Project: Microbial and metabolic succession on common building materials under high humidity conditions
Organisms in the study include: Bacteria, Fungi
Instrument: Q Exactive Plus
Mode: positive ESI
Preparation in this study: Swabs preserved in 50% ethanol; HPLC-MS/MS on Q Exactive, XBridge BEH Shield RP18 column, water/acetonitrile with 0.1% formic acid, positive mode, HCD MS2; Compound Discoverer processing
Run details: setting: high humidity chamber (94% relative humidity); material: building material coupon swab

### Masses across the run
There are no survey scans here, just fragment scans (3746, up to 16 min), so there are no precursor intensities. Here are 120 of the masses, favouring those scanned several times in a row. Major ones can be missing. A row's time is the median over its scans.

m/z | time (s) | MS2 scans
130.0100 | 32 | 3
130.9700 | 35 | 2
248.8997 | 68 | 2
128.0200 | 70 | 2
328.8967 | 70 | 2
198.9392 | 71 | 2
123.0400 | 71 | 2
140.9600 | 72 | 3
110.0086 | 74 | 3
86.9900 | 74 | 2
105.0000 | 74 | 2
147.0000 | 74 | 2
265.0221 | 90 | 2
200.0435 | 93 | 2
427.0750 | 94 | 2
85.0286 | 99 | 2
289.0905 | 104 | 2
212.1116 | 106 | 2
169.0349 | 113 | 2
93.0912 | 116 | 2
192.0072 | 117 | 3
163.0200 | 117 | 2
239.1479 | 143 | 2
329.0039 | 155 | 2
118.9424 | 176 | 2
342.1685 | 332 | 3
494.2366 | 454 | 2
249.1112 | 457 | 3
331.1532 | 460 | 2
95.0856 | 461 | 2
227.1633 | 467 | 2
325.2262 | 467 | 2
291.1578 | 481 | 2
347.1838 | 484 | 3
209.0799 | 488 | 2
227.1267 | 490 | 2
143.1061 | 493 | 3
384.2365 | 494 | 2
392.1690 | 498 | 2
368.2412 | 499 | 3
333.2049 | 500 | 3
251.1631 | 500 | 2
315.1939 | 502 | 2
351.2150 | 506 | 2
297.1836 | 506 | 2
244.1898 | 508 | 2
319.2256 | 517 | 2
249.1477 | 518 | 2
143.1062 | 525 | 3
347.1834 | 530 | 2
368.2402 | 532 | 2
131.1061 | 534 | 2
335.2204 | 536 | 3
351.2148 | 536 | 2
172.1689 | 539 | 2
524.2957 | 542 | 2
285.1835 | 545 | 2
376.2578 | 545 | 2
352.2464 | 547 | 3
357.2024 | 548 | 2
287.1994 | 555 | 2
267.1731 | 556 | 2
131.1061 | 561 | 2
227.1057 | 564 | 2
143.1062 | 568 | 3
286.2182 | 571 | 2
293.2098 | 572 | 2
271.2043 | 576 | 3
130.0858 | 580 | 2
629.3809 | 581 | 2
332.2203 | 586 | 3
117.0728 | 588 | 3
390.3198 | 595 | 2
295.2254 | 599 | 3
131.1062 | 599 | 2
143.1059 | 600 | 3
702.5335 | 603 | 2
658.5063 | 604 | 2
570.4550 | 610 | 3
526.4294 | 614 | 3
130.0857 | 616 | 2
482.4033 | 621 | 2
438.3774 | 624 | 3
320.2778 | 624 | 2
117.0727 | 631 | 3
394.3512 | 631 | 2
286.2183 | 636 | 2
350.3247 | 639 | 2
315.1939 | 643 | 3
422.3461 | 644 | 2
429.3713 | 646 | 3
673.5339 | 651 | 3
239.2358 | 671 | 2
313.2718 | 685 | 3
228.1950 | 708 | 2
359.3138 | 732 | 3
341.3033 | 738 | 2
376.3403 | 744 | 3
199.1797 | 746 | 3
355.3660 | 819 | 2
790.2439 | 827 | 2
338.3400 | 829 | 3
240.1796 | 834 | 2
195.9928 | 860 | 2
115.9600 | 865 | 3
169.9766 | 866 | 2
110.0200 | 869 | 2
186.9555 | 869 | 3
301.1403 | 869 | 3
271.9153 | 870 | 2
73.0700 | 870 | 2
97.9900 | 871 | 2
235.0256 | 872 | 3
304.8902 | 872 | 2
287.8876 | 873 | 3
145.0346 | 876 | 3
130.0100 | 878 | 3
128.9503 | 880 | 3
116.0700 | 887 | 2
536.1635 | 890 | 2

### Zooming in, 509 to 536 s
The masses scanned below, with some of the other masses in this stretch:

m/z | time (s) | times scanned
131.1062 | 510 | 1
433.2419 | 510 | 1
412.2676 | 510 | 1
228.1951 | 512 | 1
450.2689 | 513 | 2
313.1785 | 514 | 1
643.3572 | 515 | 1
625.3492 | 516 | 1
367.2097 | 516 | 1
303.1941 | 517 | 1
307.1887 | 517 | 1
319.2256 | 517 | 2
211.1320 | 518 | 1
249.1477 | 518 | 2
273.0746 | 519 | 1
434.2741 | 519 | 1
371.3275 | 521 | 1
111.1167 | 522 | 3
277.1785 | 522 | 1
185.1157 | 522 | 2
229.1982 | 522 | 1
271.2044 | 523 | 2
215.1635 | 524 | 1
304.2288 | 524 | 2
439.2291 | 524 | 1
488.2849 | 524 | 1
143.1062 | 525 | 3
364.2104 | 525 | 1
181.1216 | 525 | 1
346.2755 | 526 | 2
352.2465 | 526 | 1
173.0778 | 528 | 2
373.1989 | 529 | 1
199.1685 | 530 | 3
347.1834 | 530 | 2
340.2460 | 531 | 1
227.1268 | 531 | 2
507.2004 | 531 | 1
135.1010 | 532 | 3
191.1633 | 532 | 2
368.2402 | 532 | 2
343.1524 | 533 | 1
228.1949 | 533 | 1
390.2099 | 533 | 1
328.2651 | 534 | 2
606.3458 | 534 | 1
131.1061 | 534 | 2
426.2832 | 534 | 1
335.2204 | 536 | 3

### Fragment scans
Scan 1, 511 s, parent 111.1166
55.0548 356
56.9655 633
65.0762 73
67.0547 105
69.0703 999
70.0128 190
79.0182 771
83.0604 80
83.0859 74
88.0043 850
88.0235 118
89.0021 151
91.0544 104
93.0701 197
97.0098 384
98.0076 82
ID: Composition C8H15+; not identified further. A better scan would help confirm this.

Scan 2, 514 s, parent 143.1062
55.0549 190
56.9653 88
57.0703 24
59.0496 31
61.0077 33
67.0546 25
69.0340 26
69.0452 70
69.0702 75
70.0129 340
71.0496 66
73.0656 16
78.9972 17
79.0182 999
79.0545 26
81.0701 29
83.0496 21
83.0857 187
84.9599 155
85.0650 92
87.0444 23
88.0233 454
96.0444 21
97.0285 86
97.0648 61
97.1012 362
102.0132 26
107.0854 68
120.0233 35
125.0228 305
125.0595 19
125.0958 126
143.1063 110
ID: Ion C8H15O2+, likely [M+H]+ of C8H14O2; structure open. Much of the strong signal is not assigned to this ion.

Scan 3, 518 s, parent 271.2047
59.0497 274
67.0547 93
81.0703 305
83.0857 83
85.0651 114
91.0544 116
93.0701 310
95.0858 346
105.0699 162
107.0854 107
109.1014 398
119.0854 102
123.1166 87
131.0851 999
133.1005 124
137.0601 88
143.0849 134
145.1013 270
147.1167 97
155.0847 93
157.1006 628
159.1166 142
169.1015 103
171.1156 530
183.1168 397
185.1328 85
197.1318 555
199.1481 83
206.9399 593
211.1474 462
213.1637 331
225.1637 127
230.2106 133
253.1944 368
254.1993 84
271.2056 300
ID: Composition C19H27O+; not identified further.
Peak assignments:
271.2056 = C19H27O+ (precursor)
253.1944 = C19H25+ (H2O lost)
225.1637 = C17H21+ (C2H6O lost)
213.1637 = C16H21+ (C3H6O lost)
211.1474 = C16H19+ (C3H8O lost)
199.1481 = C15H19+ (C4H8O lost)
197.1318 = C15H17+ (C4H10O lost)
185.1328 = C14H17+ (C5H10O lost)
183.1168 = C14H15+ (C5H12O lost)
171.1156 = C13H15+ (C6H12O lost)
169.1015 = C13H13+ (C6H14O lost)
159.1166 = C12H15+ (C7H12O lost)
157.1006 = C12H13+ (C7H14O lost)
155.0847 = C12H11+ (C7H16O lost)
147.1167 = C11H15+ (C8H12O lost)
145.1013 = C11H13+ (C8H14O lost)
143.0849 = C11H11+ (C8H16O lost)
133.1005 = C10H13+ (C9H14O lost)
131.0851 = C10H11+ (C9H16O lost)
123.1166 = C9H15+ (C10H12O lost)
119.0854 = C9H11+ (C10H16O lost)
109.1014 = C8H13+ (C11H14O lost)
107.0854 = C8H11+ (C11H16O lost)
105.0699 = C8H9+ (C11H18O lost)
95.0858 = C7H11+ (C12H16O lost)
93.0701 = C7H9+ (C12H18O lost)
91.0544 = C7H7+ (C12H20O lost)
85.0651 = C5H9O+ (C14H18 lost)
83.0857 = C6H11+ (C13H16O lost)
81.0703 = C6H9+ (C13H18O lost)
67.0547 = C5H7+
59.0497 = C3H7O+

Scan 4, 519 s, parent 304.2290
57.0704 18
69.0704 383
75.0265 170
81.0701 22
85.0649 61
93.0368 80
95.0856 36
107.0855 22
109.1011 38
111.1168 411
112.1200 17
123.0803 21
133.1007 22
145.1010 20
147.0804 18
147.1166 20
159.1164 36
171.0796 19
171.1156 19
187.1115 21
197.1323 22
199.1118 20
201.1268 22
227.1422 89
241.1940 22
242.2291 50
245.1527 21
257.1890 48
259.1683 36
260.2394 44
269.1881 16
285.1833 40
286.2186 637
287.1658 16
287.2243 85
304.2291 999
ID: Losses from the precursor: H2O to 286.2186. Ranked ion formulas (unconfirmed): C16H34NO2S+ 0.54. The first would be C16H33NO2S as [M+H]+. Under C16H34NO2S+: fragment formulas: 286.2186 C16H32NOS+, 260.2394 C15H34NS+, 159.1164 C12H15+, 111.1168 C8H15+, 109.1011 C8H13+, 95.0856 C7H11+, 93.0368 C3H9OS+, 85.0649 C5H9O+, 75.0265 C3H7S+, 69.0704 C5H9+. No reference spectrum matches.

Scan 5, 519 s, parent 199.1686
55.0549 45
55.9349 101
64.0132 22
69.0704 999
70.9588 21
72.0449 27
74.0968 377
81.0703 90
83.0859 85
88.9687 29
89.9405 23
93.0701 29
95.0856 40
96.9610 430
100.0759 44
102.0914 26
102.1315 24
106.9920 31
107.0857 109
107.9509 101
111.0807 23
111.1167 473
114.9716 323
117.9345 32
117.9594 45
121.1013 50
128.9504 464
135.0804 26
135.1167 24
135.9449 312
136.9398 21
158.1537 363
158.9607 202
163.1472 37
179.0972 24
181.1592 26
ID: Ion C12H23O2+, likely [M+H]+ of C12H22O2; structure open. Much of the strong signal is not assigned to this ion.

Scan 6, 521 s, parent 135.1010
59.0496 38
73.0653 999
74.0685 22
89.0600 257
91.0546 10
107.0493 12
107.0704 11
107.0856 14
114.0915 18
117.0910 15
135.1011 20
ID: Composition C6H15O3+; not identified further. Likely class: Organooxygen compounds.
Peak assignments:
135.1011 = C6H15O3+ (precursor)
89.0600 = C4H9O2+ (C2H6O lost)
73.0653 = C4H9O+ (C2H6O2 lost)

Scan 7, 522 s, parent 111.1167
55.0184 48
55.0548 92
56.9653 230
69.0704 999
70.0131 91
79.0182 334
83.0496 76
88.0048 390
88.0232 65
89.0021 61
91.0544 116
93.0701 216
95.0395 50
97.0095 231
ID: Composition C8H15+; not identified further. A better scan would help confirm this.

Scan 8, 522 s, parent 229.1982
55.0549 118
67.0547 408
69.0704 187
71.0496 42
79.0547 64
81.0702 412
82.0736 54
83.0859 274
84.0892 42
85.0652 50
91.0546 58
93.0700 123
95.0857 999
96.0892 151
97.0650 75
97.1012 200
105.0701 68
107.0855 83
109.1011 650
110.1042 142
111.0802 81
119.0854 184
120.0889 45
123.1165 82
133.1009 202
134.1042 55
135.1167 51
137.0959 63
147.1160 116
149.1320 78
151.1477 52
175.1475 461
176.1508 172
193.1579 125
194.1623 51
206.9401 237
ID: Composition C13H26NO2+; not identified further. What was isolated is the M+1 isotope of that ion.

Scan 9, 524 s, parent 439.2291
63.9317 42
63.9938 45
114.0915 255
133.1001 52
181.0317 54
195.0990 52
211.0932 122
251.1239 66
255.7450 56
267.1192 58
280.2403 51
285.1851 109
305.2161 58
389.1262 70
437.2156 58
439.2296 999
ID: Low-mass fragments fit 133.1001 C10H13+, 114.0915 C6H12NO+. No formula scored well. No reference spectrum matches.

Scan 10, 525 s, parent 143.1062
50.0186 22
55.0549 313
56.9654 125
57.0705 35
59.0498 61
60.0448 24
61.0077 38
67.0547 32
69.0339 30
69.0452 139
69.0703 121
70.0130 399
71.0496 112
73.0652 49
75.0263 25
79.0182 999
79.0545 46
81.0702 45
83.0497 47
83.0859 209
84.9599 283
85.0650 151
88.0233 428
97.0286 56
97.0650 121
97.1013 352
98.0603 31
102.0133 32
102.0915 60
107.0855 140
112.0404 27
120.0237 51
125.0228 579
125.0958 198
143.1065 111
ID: Ion C8H15O2+, likely [M+H]+ of C8H14O2; structure open. Much of the strong signal is not assigned to this ion.

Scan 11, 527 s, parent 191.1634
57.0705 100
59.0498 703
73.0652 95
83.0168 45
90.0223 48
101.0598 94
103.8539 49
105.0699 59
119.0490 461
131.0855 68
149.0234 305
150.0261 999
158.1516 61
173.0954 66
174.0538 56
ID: Tentative composition C10H23O3+. Much of the strong signal is not assigned to this ion.

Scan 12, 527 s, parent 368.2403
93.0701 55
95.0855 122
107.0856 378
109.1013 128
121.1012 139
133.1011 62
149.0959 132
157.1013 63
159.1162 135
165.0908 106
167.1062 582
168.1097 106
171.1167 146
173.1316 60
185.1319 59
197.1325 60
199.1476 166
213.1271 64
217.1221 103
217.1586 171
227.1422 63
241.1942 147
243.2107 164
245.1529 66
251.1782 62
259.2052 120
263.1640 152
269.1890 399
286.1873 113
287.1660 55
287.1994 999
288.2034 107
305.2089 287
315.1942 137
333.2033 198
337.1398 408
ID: Tentative composition C20H34NO5+. This ion alone may not settle the call.
Peak assignments:
315.1942 = C20H27O3+ (2 H2O + NH3 lost)
287.1994 = C19H27O2+
269.1890 = C19H25O+
263.1640 = C16H23O3+ (C4H11NO2 lost)
259.2052 = C18H27O+ (C2H7NO4 lost)
251.1782 = C19H23+
243.2107 = C18H27+ (C2H7NO5 lost)
241.1942 = C18H25+
217.1586 = C15H21O+ (C5H13NO4 lost)
199.1476 = C15H19+
197.1325 = C15H17+
185.1319 = C14H17+
173.1316 = C13H17+ (C7H17NO5 lost)
171.1167 = C13H15+
167.1062 = C10H15O2+
165.0908 = C10H13O2+
159.1162 = C12H15+
157.1013 = C12H13+
149.0959 = C10H13O+
133.1011 = C10H13+
121.1012 = C9H13+
109.1013 = C8H13+
107.0856 = C8H11+
95.0855 = C7H11+
93.0701 = C7H9+

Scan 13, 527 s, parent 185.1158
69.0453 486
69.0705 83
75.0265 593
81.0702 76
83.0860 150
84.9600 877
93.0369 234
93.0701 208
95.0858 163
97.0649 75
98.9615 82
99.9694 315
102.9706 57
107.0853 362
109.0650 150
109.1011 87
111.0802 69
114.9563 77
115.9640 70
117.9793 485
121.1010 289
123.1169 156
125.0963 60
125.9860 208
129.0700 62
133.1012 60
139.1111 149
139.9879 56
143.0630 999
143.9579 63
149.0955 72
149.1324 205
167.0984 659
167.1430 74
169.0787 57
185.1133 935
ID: Losses from the precursor: CH2O2 to 139.1111, CH2O2 + H2O to 121.1010. Low-mass fragments fit 133.1012 C10H13+, 125.0963 C8H13O+, 123.1169 C9H15+, 121.1010 C9H13+, 111.0802 C7H11O+, 109.1011 C8H13+, 109.0650 C7H9O+, 107.0853 C8H11+, 97.0649 C6H9O+, 95.0858 C7H11+, 93.0701 C7H9+, 83.0860 C6H11+, 81.0702 C6H9+. No formula scored well. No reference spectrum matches.

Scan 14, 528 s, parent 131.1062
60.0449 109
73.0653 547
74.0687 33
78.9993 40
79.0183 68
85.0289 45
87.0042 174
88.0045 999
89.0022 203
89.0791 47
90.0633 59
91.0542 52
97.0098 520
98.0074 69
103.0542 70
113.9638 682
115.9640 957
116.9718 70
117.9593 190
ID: Ion C7H15O2+, likely [M+H]+ of C7H14O2; structure open. Much of the strong signal is not assigned to this ion.

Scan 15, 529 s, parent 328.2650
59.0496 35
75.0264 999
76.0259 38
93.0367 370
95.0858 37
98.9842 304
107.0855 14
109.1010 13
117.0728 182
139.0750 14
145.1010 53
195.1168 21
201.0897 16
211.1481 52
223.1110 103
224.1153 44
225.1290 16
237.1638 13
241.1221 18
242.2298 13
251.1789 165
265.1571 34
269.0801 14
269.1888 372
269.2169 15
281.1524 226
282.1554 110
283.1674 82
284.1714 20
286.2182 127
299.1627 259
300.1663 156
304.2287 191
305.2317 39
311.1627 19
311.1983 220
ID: Losses from the precursor: C3H6 to 286.2182. Low-mass fragments fit 145.1010 C11H13+. No formula scored well. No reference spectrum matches.

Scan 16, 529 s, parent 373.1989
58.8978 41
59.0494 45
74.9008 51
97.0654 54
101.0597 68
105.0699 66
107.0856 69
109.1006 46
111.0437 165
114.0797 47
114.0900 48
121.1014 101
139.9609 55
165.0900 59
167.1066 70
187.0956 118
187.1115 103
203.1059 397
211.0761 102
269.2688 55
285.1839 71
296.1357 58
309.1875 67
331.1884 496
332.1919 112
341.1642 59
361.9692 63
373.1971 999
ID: Losses from the precursor: C2H2O to 331.1884. Ranked ion formulas (unconfirmed): C22H29O5+ 0.57. Under C22H29O5+: fragments: 331.1884 C20H27O4+, 285.1839 C19H25O2+, 203.1059 C13H15O2+, 187.1115 C13H15O+, 187.0956 C9H15O4+, 167.1066 C10H15O2+, 165.0900 C10H13O2+, 121.1014 C9H13+, 111.0437 C6H7O2+, 109.1006 C8H13+, 107.0856 C8H11+, 105.0699 C8H9+, 101.0597 C5H9O2+, 97.0654 C6H9O+, 59.0494 C3H7O+. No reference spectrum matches.

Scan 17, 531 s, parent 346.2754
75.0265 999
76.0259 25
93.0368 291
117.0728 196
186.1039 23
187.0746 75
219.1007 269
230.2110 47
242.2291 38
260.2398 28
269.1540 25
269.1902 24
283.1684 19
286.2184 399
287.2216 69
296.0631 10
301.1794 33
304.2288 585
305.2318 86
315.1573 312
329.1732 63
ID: Losses from the precursor: C3H6 to 304.2288. Ranked ion formulas (unconfirmed): C19H40NO2S+ 0.09. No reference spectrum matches.

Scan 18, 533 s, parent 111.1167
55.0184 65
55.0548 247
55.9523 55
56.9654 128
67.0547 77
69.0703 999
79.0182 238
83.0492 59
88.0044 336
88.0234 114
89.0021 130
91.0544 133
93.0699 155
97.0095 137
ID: Composition C8H15+; not identified further. Possibly formed in the source.

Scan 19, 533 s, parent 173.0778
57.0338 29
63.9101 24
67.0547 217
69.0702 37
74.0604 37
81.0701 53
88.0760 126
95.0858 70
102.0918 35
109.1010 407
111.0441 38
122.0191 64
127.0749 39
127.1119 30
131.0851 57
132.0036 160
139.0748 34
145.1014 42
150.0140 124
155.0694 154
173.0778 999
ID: Tentative composition C6H14NaO4+. A better scan would help confirm this.

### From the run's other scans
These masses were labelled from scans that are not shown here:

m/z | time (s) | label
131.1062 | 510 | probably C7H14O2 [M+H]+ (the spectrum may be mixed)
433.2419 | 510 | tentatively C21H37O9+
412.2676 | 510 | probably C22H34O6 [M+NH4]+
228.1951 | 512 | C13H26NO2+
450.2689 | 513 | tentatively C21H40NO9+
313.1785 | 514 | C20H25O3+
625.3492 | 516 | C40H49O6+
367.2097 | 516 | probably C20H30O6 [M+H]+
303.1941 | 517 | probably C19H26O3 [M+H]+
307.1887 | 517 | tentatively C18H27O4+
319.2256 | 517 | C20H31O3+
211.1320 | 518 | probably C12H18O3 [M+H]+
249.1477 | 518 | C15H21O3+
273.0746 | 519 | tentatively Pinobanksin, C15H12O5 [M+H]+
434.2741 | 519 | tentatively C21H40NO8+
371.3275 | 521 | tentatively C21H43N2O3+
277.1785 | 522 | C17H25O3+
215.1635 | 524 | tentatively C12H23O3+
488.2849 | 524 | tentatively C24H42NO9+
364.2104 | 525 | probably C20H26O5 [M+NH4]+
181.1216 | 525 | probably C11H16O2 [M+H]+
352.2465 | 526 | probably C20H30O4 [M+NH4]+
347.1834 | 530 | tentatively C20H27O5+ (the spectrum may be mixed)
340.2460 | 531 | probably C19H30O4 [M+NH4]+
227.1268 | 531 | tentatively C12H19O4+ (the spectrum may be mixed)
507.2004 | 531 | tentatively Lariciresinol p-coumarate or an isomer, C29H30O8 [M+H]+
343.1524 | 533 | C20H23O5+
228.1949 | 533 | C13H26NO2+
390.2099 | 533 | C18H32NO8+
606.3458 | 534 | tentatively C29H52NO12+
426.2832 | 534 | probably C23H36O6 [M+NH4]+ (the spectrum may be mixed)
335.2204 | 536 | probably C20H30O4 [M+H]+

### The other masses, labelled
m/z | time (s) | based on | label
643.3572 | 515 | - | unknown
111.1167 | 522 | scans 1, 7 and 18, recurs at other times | probably C8H15+ (perhaps background, or a peak's tail)
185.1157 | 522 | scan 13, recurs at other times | unknown (perhaps background, or a peak's tail)
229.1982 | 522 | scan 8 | perhaps an isotope peak of C13H26NO2+
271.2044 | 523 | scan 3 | C19H27O+
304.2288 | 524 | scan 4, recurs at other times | unknown (perhaps background, or a peak's tail)
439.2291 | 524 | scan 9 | unknown
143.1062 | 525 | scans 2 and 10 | probably C8H14O2 [M+H]+ (the spectrum may be mixed)
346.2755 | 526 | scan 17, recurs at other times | unknown (perhaps background, or a peak's tail)
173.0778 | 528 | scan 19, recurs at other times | tentatively C6H14NaO4+ (perhaps background, or a peak's tail)
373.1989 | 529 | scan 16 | unknown
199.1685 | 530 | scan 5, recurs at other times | probably C12H22O2 [M+H]+ (the spectrum may be mixed) (perhaps background, or a peak's tail)
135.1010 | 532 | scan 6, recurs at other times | C6H15O3+ (perhaps background, or a peak's tail)
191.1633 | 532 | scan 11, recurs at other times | tentatively C10H23O3+ (the spectrum may be mixed) (perhaps background, or a peak's tail)
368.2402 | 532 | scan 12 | tentatively C20H34NO5+
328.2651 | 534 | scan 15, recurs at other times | unknown (perhaps background, or a peak's tail)
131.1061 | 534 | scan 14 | probably C7H14O2 [M+H]+ (the spectrum may be mixed)